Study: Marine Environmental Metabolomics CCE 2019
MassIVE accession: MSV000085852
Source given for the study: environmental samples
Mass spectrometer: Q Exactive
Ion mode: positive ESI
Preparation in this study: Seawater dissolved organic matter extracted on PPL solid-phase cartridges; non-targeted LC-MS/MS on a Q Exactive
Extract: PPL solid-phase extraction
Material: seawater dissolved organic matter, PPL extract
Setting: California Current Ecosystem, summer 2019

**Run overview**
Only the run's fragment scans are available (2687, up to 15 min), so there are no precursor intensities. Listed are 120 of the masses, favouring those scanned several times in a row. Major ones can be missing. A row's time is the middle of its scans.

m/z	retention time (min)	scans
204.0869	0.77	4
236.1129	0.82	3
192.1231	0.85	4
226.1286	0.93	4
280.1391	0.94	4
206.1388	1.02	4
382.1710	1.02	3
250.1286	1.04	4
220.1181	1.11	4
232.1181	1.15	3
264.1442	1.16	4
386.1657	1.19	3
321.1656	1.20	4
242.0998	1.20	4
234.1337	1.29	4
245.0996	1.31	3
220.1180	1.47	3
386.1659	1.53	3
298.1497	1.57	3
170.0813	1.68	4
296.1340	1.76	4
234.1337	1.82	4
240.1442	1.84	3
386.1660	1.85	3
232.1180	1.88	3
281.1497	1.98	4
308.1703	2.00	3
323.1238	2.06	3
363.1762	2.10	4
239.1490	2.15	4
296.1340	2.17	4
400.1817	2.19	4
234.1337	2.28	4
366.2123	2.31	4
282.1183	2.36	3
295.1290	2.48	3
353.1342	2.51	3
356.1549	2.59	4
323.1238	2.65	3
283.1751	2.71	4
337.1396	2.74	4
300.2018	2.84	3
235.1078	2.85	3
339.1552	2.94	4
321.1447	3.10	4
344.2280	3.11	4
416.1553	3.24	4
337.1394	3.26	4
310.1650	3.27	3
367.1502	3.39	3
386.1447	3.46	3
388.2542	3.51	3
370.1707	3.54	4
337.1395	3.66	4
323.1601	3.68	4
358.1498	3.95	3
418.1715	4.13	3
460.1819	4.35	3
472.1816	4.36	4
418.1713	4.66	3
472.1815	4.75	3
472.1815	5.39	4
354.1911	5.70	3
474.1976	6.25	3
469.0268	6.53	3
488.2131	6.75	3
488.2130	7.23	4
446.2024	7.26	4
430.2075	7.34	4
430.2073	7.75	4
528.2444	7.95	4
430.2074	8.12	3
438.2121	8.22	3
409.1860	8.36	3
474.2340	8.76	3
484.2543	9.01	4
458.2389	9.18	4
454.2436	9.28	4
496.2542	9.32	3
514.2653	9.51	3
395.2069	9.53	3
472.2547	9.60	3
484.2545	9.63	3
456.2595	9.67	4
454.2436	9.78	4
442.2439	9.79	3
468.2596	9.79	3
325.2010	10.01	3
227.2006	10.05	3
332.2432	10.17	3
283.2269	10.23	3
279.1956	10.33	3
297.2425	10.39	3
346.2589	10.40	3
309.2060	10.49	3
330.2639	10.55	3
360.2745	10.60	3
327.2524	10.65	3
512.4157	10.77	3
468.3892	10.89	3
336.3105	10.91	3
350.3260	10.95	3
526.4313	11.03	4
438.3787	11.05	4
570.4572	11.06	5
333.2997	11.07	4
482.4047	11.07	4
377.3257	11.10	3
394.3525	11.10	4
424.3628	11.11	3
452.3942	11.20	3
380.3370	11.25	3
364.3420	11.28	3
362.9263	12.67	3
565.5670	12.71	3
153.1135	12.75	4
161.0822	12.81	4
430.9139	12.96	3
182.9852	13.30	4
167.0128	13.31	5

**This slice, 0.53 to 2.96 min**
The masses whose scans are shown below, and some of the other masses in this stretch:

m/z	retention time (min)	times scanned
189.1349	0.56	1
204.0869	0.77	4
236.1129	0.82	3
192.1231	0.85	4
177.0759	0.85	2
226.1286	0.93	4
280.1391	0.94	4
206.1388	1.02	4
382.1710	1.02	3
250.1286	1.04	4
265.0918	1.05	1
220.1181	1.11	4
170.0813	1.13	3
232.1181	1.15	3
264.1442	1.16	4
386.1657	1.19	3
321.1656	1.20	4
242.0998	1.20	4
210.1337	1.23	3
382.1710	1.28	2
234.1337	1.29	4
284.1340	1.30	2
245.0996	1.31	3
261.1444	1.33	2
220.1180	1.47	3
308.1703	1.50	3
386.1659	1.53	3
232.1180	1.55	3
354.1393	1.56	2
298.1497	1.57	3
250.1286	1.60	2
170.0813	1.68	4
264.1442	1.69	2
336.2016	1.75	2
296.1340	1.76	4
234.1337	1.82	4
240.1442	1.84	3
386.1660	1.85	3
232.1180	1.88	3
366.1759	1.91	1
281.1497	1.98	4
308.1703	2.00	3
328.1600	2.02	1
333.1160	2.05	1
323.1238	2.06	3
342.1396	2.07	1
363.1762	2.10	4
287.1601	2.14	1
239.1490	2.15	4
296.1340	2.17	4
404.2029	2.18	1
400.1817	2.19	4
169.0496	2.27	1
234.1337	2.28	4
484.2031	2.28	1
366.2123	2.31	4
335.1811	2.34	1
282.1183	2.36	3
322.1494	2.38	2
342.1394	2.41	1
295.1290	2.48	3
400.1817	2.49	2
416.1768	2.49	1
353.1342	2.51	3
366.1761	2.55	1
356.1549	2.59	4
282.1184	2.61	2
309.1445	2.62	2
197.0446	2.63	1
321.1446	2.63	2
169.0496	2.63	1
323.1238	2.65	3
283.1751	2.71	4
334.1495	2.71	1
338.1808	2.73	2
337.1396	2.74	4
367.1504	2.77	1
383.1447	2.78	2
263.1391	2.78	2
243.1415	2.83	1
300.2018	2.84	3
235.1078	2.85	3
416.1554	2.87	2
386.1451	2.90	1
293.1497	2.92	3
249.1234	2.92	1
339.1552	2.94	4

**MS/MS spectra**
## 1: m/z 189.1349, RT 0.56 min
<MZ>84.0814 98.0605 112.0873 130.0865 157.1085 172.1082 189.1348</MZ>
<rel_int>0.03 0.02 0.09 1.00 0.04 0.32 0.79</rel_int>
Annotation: Likely formula C7H16N4O2 ([M+H]+, ion C7H17N4O2+). Likely class: Carboxylic acids and derivatives.
Structure candidates for C7H16N4O2 [M+H]+, most likely first:
Arginine methyl ester, COC(=O)C(N)CCCN=C(N)N 29%
not listed 71%
Fragment ions:
189.1348 = C7H17N4O2+ (precursor)
172.1082 = C7H14N3O2+ (NH3 lost)
130.0865 = C6H12NO2+ (CH5N3 lost)
112.0873 = C5H10N3+ (C2H7NO2 lost)

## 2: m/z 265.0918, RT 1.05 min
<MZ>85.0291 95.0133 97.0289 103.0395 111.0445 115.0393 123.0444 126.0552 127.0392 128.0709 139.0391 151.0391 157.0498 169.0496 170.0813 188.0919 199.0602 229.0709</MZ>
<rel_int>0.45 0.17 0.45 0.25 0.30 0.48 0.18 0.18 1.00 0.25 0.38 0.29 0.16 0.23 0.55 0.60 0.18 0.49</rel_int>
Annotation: The ion is C10H17O8+.
Fragment ions:
229.0709 = C10H13O6+ (2 H2O lost)
199.0602 = C9H11O5+
169.0496 = C8H9O4+
157.0498 = C7H9O4+
151.0391 = C8H7O3+
139.0391 = C7H7O3+
127.0392 = C6H7O3+
123.0444 = C7H7O2+
115.0393 = C5H7O3+
111.0445 = C6H7O2+
103.0395 = C4H7O3+
97.0289 = C5H5O2+
95.0133 = C5H3O2+
85.0291 = C4H5O2+

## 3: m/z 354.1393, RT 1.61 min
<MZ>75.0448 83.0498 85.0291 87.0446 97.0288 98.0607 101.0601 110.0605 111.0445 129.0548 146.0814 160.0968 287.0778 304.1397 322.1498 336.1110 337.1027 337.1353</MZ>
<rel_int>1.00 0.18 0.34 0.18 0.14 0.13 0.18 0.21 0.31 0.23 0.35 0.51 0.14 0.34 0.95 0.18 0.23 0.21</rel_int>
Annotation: The ion is C13H24NO10+.
Fragment ions:
287.0778 = C12H15O8+
160.0968 = C7H14NO3+
129.0548 = C6H9O3+
111.0445 = C6H7O2+
101.0601 = C5H9O2+
97.0288 = C5H5O2+
87.0446 = C4H7O2+
85.0291 = C4H5O2+
83.0498 = C5H7O+
75.0448 = C3H7O2+

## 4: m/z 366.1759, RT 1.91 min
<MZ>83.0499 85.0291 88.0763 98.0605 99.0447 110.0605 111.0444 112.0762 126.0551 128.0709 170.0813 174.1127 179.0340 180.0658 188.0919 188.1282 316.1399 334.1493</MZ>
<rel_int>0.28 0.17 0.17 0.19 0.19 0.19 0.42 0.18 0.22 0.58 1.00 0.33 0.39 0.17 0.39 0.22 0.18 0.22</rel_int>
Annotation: Likely formula C15H27NO9 ([M+H]+, ion C15H28NO9+). Likely class: Organooxygen compounds.
Fragment ions:
316.1399 = C14H22NO7+
188.1282 = C9H18NO3+
188.0919 = C8H14NO4+
180.0658 = C9H10NO3+
179.0340 = C9H7O4+
174.1127 = C8H16NO3+
170.0813 = C8H12NO3+
128.0709 = C6H10NO2+
126.0551 = C6H8NO2+
112.0762 = C6H10NO+
111.0444 = C6H7O2+
110.0605 = C6H8NO+
99.0447 = C5H7O2+
98.0605 = C5H8NO+
88.0763 = C4H10NO+
85.0291 = C4H5O2+
83.0499 = C5H7O+

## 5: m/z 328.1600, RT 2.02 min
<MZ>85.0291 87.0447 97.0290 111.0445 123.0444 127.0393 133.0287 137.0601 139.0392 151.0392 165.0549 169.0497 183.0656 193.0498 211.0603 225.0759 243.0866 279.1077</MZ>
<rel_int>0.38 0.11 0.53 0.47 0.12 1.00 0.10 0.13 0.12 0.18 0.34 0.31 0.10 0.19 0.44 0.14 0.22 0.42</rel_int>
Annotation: Likely formula C12H22O9 ([M+NH4]+, ion C12H26NO9+). Likely class: Organooxygen compounds.
Fragment ions:
279.1077 = C11H19O8+
243.0866 = C11H15O6+
225.0759 = C11H13O5+
211.0603 = C10H11O5+
183.0656 = C9H11O4+
169.0497 = C8H9O4+
165.0549 = C9H9O3+
151.0392 = C8H7O3+
139.0392 = C7H7O3+
137.0601 = C8H9O2+
133.0287 = C8H5O2+
127.0393 = C6H7O3+
123.0444 = C7H7O2+
111.0445 = C6H7O2+
97.0290 = C5H5O2+
87.0447 = C4H7O2+
85.0291 = C4H5O2+

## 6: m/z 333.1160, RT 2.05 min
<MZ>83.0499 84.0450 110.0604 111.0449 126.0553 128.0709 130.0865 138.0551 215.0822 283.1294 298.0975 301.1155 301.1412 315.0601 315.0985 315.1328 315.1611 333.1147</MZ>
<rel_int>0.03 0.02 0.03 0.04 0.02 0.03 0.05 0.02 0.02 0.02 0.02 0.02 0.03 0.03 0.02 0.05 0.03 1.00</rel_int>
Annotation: Appears at about the same time as scan 5, and the two masses fit one molecule, C12H22O9, as [M+NH4]+ there and [M+Na]+ here. Going by this scan only: Fragments with one fitting formula: 138.0551 C7H8NO2+, 130.0865 C6H12NO2+, 128.0709 C6H10NO2+, 126.0553 C6H8NO2+, 111.0449 C6H7O2+, 110.0604 C6H8NO+, 84.0450 C4H6NO+, 83.0499 C5H7O+.

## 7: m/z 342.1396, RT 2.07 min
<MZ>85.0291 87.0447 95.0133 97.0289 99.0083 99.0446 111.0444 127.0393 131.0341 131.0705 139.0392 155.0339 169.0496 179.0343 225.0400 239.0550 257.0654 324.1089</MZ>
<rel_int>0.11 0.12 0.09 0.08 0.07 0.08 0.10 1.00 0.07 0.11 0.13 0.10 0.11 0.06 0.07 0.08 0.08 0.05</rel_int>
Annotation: Likely formula C12H20O10 ([M+NH4]+, ion C12H24NO10+).
Fragment ions:
239.0550 = C11H11O6+
225.0400 = C10H9O6+
179.0343 = C9H7O4+
169.0496 = C8H9O4+
155.0339 = C7H7O4+
139.0392 = C7H7O3+
131.0705 = C6H11O3+
131.0341 = C5H7O4+
127.0393 = C6H7O3+
111.0444 = C6H7O2+
99.0446 = C5H7O2+
99.0083 = C4H3O3+
97.0289 = C5H5O2+
95.0133 = C5H3O2+
87.0447 = C4H7O2+
85.0291 = C4H5O2+

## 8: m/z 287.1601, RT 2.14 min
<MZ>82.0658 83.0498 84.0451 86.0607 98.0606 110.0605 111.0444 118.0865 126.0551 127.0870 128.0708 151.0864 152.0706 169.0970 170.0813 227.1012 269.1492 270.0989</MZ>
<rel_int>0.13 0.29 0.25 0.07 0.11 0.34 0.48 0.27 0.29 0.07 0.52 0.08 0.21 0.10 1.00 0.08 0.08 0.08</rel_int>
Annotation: The ion is C13H23N2O5+.
Fragment ions:
170.0813 = C8H12NO3+
169.0970 = C8H13N2O2+
152.0706 = C8H10NO2+
151.0864 = C8H11N2O+
128.0708 = C6H10NO2+
127.0870 = C6H11N2O+
126.0551 = C6H8NO2+
118.0865 = C5H12NO2+
111.0444 = C6H7O2+
110.0605 = C6H8NO+
98.0606 = C5H8NO+
86.0607 = C4H8NO+
84.0451 = C4H6NO+
83.0498 = C5H7O+
82.0658 = C5H8N+

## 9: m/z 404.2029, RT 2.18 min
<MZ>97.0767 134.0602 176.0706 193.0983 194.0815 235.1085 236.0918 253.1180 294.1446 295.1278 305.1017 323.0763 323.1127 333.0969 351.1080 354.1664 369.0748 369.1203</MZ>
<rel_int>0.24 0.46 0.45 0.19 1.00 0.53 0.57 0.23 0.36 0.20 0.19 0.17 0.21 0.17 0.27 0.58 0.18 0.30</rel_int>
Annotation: The ion is C17H30N3O8+. Another ion of the same compound would help confirm this.
Fragment ions:
354.1664 = C16H24N3O6+
194.0815 = C10H12NO3+
193.0983 = C10H13N2O2+
176.0706 = C10H10NO2+
134.0602 = C8H8NO+
97.0767 = C5H9N2+

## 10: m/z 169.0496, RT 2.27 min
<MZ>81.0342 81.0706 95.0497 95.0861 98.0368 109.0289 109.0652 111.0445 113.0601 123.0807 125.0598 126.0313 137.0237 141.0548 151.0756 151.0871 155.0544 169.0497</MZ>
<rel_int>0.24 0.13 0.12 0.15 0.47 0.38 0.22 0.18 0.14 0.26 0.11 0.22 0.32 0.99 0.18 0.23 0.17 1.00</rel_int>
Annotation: The ion is C8H9O4+.
Fragment ions:
169.0497 = C8H9O4+ (precursor)
141.0548 = C7H9O3+ (CO lost)
137.0237 = C7H5O3+ (CH4O lost)
126.0313 = C6H6O3+•
125.0598 = C7H9O2+ (CO2 lost)
113.0601 = C6H9O2+ (C2O2 lost)
111.0445 = C6H7O2+ (C2H2O2 lost)
109.0289 = C6H5O2+ (C2H4O2 lost)
95.0497 = C6H7O+ (C2H2O3 lost)
81.0706 = C6H9+ (C2O4 lost)
81.0342 = C5H5O+ (C3H4O3 lost)

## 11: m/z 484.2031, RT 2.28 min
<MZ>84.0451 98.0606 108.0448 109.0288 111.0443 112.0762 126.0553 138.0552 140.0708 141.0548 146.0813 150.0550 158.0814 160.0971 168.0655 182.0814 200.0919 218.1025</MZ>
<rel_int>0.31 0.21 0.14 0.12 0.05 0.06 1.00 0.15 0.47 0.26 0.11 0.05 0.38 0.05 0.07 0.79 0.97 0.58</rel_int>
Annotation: Likely formula C19H33NO13 ([M+H]+, ion C19H34NO13+). Likely class: Organooxygen compounds.
Fragment ions:
218.1025 = C9H16NO5+
200.0919 = C9H14NO4+
182.0814 = C9H12NO3+
168.0655 = C8H10NO3+
160.0971 = C7H14NO3+
158.0814 = C7H12NO3+
150.0550 = C8H8NO2+
146.0813 = C6H12NO3+
141.0548 = C7H9O3+
140.0708 = C7H10NO2+
138.0552 = C7H8NO2+
126.0553 = C6H8NO2+
112.0762 = C6H10NO+
111.0443 = C6H7O2+
109.0288 = C6H5O2+
108.0448 = C6H6NO+
98.0606 = C5H8NO+
84.0451 = C4H6NO+

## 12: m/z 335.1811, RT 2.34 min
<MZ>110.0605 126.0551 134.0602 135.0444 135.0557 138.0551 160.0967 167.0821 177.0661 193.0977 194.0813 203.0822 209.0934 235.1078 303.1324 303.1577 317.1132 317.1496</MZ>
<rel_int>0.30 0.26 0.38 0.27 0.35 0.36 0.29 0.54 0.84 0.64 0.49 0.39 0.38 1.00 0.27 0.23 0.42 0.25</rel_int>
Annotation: Fragments with one fitting formula: 167.0821 C8H11N2O2+, 134.0602 C8H8NO+, 126.0551 C6H8NO2+, 110.0605 C6H8NO+.

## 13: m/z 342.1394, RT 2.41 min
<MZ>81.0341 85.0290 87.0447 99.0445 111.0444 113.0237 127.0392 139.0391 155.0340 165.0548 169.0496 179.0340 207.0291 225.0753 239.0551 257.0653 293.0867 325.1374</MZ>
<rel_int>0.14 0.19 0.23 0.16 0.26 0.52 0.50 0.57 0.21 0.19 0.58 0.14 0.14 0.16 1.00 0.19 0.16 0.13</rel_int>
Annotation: Likely formula C12H20O10 ([M+NH4]+, ion C12H24NO10+).
Fragment ions:
239.0551 = C11H11O6+
179.0340 = C9H7O4+
169.0496 = C8H9O4+
165.0548 = C9H9O3+
155.0340 = C7H7O4+
139.0391 = C7H7O3+
127.0392 = C6H7O3+
113.0237 = C5H5O3+
111.0444 = C6H7O2+
99.0445 = C5H7O2+
87.0447 = C4H7O2+
85.0290 = C4H5O2+
81.0341 = C5H5O+

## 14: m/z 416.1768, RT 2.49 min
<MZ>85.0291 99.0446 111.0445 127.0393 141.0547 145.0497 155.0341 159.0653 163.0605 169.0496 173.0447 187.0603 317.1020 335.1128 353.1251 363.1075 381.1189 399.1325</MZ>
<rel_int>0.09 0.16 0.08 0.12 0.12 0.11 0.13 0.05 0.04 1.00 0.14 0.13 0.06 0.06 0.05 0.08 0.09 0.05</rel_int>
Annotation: Likely formula C15H26O12 ([M+NH4]+, ion C15H30NO12+).
Fragment ions:
187.0603 = C8H11O5+
173.0447 = C7H9O5+
169.0496 = C8H9O4+
163.0605 = C6H11O5+
159.0653 = C7H11O4+
155.0341 = C7H7O4+
145.0497 = C6H9O4+
141.0547 = C7H9O3+
127.0393 = C6H7O3+
111.0445 = C6H7O2+
99.0446 = C5H7O2+
85.0291 = C4H5O2+

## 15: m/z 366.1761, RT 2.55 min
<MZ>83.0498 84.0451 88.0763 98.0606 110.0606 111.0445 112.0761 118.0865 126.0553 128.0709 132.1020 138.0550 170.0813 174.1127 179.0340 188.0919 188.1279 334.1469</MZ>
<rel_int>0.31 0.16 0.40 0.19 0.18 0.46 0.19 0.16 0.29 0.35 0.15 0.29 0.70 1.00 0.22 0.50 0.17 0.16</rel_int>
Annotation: Likely formula C15H27NO9 ([M+H]+, ion C15H28NO9+). Likely class: Organooxygen compounds.
Fragment ions:
188.1279 = C9H18NO3+
188.0919 = C8H14NO4+
179.0340 = C9H7O4+
174.1127 = C8H16NO3+
170.0813 = C8H12NO3+
138.0550 = C7H8NO2+
132.1020 = C6H14NO2+
128.0709 = C6H10NO2+
126.0553 = C6H8NO2+
118.0865 = C5H12NO2+
112.0761 = C6H10NO+
111.0445 = C6H7O2+
110.0606 = C6H8NO+
98.0606 = C5H8NO+
88.0763 = C4H10NO+
84.0451 = C4H6NO+
83.0498 = C5H7O+

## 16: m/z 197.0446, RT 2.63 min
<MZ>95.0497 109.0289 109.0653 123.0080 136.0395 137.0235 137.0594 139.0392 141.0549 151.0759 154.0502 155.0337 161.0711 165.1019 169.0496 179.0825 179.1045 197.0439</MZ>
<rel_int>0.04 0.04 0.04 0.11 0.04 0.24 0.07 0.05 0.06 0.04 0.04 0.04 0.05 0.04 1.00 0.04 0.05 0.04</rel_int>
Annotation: The ion is C9H9O5+.
Fragment ions:
197.0439 = C9H9O5+ (precursor)
169.0496 = C8H9O4+ (CO lost)
141.0549 = C7H9O3+ (C2O2 lost)
139.0392 = C7H7O3+ (C2H2O2 lost)
137.0235 = C7H5O3+ (C2H4O2 lost)
109.0653 = C7H9O+ (C2O4 lost)

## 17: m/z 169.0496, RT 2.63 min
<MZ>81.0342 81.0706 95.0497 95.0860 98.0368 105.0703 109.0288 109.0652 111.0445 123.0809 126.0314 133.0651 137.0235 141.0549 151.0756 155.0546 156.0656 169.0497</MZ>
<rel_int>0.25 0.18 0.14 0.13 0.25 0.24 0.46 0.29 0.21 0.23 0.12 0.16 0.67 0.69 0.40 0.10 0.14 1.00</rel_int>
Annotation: The ion is C8H9O4+.
Fragment ions:
169.0497 = C8H9O4+ (precursor)
141.0549 = C7H9O3+ (CO lost)
137.0235 = C7H5O3+ (CH4O lost)
126.0314 = C6H6O3+•
111.0445 = C6H7O2+ (C2H2O2 lost)
109.0288 = C6H5O2+ (C2H4O2 lost)
95.0497 = C6H7O+ (C2H2O3 lost)
81.0706 = C6H9+ (C2O4 lost)
81.0342 = C5H5O+ (C3H4O3 lost)

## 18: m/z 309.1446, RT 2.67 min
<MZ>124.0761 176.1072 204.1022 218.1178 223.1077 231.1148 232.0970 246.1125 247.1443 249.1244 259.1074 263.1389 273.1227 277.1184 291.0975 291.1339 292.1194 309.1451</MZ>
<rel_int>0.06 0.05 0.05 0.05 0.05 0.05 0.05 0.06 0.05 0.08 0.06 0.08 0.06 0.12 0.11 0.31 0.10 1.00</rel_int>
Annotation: The ion is C15H21N2O5+.
Fragment ions:
309.1451 = C15H21N2O5+ (precursor)
292.1194 = C15H18NO5+ (NH3 lost)
277.1184 = C14H17N2O4+ (CH4O lost)
249.1244 = C13H17N2O3+ (C2H4O2 lost)
247.1443 = C14H19N2O2+ (CH2O3 lost)
246.1125 = C14H16NO3+ (CH5NO2 lost)
232.0970 = C13H14NO3+ (C2H7NO2 lost)
223.1077 = C11H15N2O3+ (C4H6O2 lost)
218.1178 = C13H16NO2+ (C2H5NO3 lost)
204.1022 = C12H14NO2+
176.1072 = C11H14NO+
124.0761 = C7H10NO+

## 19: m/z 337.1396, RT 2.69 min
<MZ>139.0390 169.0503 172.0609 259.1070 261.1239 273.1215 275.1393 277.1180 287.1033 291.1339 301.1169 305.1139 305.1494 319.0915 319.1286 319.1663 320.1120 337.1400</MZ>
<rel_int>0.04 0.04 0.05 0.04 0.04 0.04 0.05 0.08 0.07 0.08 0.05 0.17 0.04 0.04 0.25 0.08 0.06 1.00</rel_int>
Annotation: Best ion formula, uncertain: C16H21N2O6+.
Fragment ions:
337.1400 = C16H21N2O6+ (precursor)
305.1139 = C15H17N2O5+ (CH4O lost)
287.1033 = C15H15N2O4+
275.1393 = C15H19N2O3+ (CH2O3 lost)
273.1215 = C12H19NO6+•
261.1239 = C14H17N2O3+ (C2H4O3 lost)
172.0609 = C7H10NO4+
169.0503 = C8H9O4+
139.0390 = C7H7O3+

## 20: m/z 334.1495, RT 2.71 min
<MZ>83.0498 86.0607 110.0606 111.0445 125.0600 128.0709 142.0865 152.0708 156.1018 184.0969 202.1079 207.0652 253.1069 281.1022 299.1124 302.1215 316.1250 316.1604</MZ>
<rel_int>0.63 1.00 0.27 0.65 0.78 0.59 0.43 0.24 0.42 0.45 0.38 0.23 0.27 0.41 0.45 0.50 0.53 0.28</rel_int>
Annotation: The ion is C14H24NO8+.
Fragment ions:
281.1022 = C14H17O6+ (2 H2O + NH3 lost)
207.0652 = C11H11O4+
202.1079 = C9H16NO4+
184.0969 = C9H14NO3+
156.1018 = C8H14NO2+
152.0708 = C8H10NO2+
125.0600 = C7H9O2+
111.0445 = C6H7O2+
83.0498 = C5H7O+

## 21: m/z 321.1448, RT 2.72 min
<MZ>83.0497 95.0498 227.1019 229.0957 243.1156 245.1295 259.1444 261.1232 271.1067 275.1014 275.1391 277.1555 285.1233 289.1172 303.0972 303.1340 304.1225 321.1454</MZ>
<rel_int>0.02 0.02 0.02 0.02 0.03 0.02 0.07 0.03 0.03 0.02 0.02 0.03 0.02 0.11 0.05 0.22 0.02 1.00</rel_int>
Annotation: The ion is C16H21N2O5+.

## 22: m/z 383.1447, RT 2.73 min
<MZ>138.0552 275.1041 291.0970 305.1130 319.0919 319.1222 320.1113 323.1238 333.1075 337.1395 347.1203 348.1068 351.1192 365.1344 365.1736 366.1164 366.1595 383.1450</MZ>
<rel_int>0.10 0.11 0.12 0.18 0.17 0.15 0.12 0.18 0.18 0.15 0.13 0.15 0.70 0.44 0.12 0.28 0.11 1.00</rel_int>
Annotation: Likely formula C17H22N2O8 ([M+H]+, ion C17H23N2O8+).

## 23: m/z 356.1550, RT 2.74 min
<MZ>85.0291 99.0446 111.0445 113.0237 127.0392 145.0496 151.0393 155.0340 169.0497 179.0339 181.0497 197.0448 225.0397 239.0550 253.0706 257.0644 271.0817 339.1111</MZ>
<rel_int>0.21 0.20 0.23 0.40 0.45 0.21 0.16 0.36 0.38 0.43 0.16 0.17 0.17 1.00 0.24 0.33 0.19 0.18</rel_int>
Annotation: Likely formula C13H22O10 ([M+NH4]+, ion C13H26NO10+).
Fragment ions:
271.0817 = C12H15O7+
239.0550 = C11H11O6+
225.0397 = C10H9O6+
181.0497 = C9H9O4+
179.0339 = C9H7O4+
169.0497 = C8H9O4+
155.0340 = C7H7O4+
151.0393 = C8H7O3+
145.0496 = C6H9O4+
127.0392 = C6H7O3+
113.0237 = C5H5O3+
111.0445 = C6H7O2+
99.0446 = C5H7O2+
85.0291 = C4H5O2+

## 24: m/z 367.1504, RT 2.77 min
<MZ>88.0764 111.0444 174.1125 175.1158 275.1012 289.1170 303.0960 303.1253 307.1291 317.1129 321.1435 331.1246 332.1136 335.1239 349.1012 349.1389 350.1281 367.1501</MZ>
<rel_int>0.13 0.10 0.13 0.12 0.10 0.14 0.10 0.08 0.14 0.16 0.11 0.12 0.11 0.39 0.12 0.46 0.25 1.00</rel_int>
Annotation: The ion is C17H23N2O7+.

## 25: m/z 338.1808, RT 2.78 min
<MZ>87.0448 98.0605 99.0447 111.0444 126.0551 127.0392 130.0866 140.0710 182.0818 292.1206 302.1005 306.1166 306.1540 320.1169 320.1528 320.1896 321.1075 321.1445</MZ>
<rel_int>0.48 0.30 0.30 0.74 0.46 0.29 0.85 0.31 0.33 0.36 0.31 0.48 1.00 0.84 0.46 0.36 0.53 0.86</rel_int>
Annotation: Best ion formula, uncertain: C14H28NO8+. This spectrum alone may not be enough to confirm it.
Fragment ions:
182.0818 = C9H12NO3+
140.0710 = C7H10NO2+
130.0866 = C6H12NO2+
127.0392 = C6H7O3+
126.0551 = C6H8NO2+
111.0444 = C6H7O2+
99.0447 = C5H7O2+
98.0605 = C5H8NO+
87.0448 = C4H7O2+

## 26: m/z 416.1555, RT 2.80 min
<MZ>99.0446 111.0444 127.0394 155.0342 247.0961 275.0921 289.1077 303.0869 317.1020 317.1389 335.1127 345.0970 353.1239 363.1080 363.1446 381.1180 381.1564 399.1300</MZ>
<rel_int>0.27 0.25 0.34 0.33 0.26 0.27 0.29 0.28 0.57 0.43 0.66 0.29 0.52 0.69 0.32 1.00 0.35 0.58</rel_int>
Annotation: Likely formula C18H22O10 ([M+NH4]+, ion C18H26NO10+).
Fragment ions:
399.1300 = C18H23O10+ (NH3 lost)
363.1080 = C18H19O8+ (2 H2O + NH3 lost)
353.1239 = C17H21O8+ (CH5NO2 lost)
335.1127 = C17H19O7+
303.0869 = C16H15O6+
289.1077 = C16H17O5+
275.0921 = C15H15O5+
155.0342 = C7H7O4+
127.0394 = C6H7O3+
111.0444 = C6H7O2+
99.0446 = C5H7O2+

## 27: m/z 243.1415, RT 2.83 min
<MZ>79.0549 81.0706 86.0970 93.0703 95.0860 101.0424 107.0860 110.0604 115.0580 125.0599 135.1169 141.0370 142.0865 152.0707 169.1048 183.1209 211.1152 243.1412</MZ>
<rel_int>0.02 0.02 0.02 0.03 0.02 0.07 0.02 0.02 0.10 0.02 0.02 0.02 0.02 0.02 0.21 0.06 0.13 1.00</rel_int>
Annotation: Precursor loses CH4O to 211.1152, C2H4O2 to 183.1209. Ranked ion formulas (unconfirmed): C13H23O2S+, score 0.82. Assuming C13H23O2S+: assigned ions: 211.1152 C12H19OS+, 183.1209 C11H19S+, 169.1048 C10H17S+, 141.0370 C7H9OS+, 135.1169 C10H15+, 125.0599 C7H9O2+, 115.0580 C6H11S+, 107.0860 C8H11+, 101.0424 C5H9S+, 95.0860 C7H11+, 93.0703 C7H9+, 81.0706 C6H9+, 79.0549 C6H7+.

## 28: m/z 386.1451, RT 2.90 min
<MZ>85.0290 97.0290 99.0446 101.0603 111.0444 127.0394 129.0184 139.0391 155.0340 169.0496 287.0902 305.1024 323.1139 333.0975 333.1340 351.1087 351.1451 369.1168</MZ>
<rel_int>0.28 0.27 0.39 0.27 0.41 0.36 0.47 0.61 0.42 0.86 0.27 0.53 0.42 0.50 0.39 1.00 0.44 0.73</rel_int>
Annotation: Likely formula C17H20O9 ([M+NH4]+, ion C17H24NO9+).
Fragment ions:
351.1087 = C17H19O8+ (H2O + NH3 lost)
333.0975 = C17H17O7+ (2 H2O + NH3 lost)
323.1139 = C16H19O7+ (CH5NO2 lost)
305.1024 = C16H17O6+
169.0496 = C8H9O4+
155.0340 = C7H7O4+
139.0391 = C7H7O3+
129.0184 = C5H5O4+
127.0394 = C6H7O3+
111.0444 = C6H7O2+
101.0603 = C5H9O2+
99.0446 = C5H7O2+
97.0290 = C5H5O2+
85.0290 = C4H5O2+

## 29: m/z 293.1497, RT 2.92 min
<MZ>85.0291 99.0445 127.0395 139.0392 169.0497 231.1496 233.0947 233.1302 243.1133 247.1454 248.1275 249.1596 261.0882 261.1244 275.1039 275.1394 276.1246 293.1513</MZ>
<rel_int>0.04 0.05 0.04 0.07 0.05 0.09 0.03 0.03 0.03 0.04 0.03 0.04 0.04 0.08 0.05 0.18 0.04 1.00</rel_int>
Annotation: The ion is C15H21N2O4+.
Fragment ions:
293.1513 = C15H21N2O4+ (precursor)
276.1246 = C15H18NO4+ (NH3 lost)
275.1394 = C15H19N2O3+ (H2O lost)
261.1244 = C14H17N2O3+ (CH4O lost)
247.1454 = C14H19N2O2+ (CH2O2 lost)
243.1133 = C14H15N2O2+
233.1302 = C13H17N2O2+ (C2H4O2 lost)
231.1496 = C14H19N2O+ (CH2O3 lost)
169.0497 = C8H9O4+
139.0392 = C7H7O3+
127.0395 = C6H7O3+
99.0445 = C5H7O2+
85.0291 = C4H5O2+

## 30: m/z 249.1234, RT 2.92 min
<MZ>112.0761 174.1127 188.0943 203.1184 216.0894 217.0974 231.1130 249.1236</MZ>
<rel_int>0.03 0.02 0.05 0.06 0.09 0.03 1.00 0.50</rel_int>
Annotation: The ion is C13H17N2O3+.
Fragment ions:
249.1236 = C13H17N2O3+ (precursor)
231.1130 = C13H15N2O2+ (H2O lost)
203.1184 = C12H15N2O+ (CH2O2 lost)

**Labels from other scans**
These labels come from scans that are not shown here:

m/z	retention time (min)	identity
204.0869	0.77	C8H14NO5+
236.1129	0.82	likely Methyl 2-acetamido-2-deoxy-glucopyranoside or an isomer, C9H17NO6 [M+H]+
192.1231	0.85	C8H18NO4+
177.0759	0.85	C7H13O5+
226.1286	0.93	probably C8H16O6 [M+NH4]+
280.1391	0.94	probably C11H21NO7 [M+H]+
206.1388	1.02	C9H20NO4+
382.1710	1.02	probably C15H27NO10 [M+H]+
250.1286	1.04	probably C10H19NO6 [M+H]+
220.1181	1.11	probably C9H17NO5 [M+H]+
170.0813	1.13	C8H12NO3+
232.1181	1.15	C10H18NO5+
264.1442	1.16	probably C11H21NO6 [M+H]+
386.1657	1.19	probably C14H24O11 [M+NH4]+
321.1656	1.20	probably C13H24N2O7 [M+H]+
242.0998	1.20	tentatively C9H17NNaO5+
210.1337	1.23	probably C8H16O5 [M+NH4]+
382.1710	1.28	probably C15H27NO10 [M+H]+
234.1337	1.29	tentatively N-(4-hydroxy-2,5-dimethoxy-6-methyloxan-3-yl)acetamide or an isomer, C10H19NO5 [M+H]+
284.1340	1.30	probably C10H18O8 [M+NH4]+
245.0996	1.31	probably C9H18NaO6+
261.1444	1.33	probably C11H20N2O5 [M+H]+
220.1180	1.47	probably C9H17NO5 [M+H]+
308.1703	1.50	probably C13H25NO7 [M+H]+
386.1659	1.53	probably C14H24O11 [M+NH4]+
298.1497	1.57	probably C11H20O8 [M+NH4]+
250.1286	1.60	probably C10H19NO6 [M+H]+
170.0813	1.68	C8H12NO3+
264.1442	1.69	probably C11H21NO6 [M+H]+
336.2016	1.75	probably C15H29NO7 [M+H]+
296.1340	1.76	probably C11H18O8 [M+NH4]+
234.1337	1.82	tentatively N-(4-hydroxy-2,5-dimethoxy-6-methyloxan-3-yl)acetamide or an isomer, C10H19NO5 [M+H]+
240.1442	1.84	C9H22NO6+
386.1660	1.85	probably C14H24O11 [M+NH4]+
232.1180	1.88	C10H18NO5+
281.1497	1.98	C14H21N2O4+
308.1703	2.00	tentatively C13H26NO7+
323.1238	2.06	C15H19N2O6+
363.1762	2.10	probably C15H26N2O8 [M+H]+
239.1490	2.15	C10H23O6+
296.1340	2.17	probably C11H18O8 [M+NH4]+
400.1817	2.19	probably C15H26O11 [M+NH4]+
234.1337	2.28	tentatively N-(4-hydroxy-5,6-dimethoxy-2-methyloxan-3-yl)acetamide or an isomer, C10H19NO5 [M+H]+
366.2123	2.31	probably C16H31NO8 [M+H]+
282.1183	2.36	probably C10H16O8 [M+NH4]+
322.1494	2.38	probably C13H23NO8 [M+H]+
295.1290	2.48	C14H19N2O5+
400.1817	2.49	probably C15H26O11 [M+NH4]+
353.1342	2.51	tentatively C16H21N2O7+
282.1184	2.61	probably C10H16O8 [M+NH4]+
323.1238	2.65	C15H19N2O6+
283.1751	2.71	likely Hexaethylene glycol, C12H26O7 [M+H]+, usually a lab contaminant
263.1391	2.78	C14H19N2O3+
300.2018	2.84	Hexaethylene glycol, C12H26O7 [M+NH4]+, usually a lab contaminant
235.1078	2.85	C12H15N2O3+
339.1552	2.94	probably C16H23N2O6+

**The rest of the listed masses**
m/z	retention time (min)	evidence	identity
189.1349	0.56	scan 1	probably C7H16N4O2 [M+H]+
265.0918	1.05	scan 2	C10H17O8+
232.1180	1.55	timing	probably [M+H-H2O]+ of the molecule that gives 250.1286 (C10H19NO6)
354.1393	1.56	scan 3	C13H24NO10+
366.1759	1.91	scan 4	probably C15H27NO9 [M+H]+
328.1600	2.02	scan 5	probably C12H22O9 [M+NH4]+
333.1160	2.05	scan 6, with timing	probably [M+Na]+ of the molecule that gives 328.1600 (C12H22O9)
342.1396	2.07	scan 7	probably C12H20O10 [M+NH4]+
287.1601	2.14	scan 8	C13H23N2O5+
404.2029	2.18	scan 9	probably C17H30N3O8+
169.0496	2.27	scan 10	C8H9O4+
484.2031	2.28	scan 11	probably C19H33NO13 [M+H]+
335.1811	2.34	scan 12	unassigned
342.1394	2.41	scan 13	probably C12H20O10 [M+NH4]+
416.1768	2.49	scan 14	probably C15H26O12 [M+NH4]+
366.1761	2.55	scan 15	probably C15H27NO9 [M+H]+
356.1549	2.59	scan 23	probably C13H22O10 [M+NH4]+
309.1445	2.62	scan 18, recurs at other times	C15H21N2O5+ (perhaps background, or a peak's tail)
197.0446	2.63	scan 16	C9H9O5+
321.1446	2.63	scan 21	probably C16H21N2O5+
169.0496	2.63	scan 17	C8H9O4+
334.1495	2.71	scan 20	C14H24NO8+
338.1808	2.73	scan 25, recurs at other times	tentatively C14H28NO8+ (perhaps background, or a peak's tail)
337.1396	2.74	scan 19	tentatively C16H21N2O6+
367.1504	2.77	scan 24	probably C17H23N2O7+
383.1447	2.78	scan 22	probably C17H22N2O8 [M+H]+
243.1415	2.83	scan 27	unassigned
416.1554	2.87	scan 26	probably C18H22O10 [M+NH4]+
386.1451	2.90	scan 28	probably C17H20O9 [M+NH4]+
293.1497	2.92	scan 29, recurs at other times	C15H21N2O4+ (perhaps background, or a peak's tail)
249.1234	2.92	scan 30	C13H17N2O3+

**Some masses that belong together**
- At 1.60 min, 2 masses probably come from one molecule, C10H19NO6: 250.1286 [M+H]+ and 232.1180 [M+H-H2O]+.
- At 2.02 min, 2 masses probably come from one molecule, C12H22O9: 328.1600 [M+NH4]+ and 333.1160 [M+Na]+.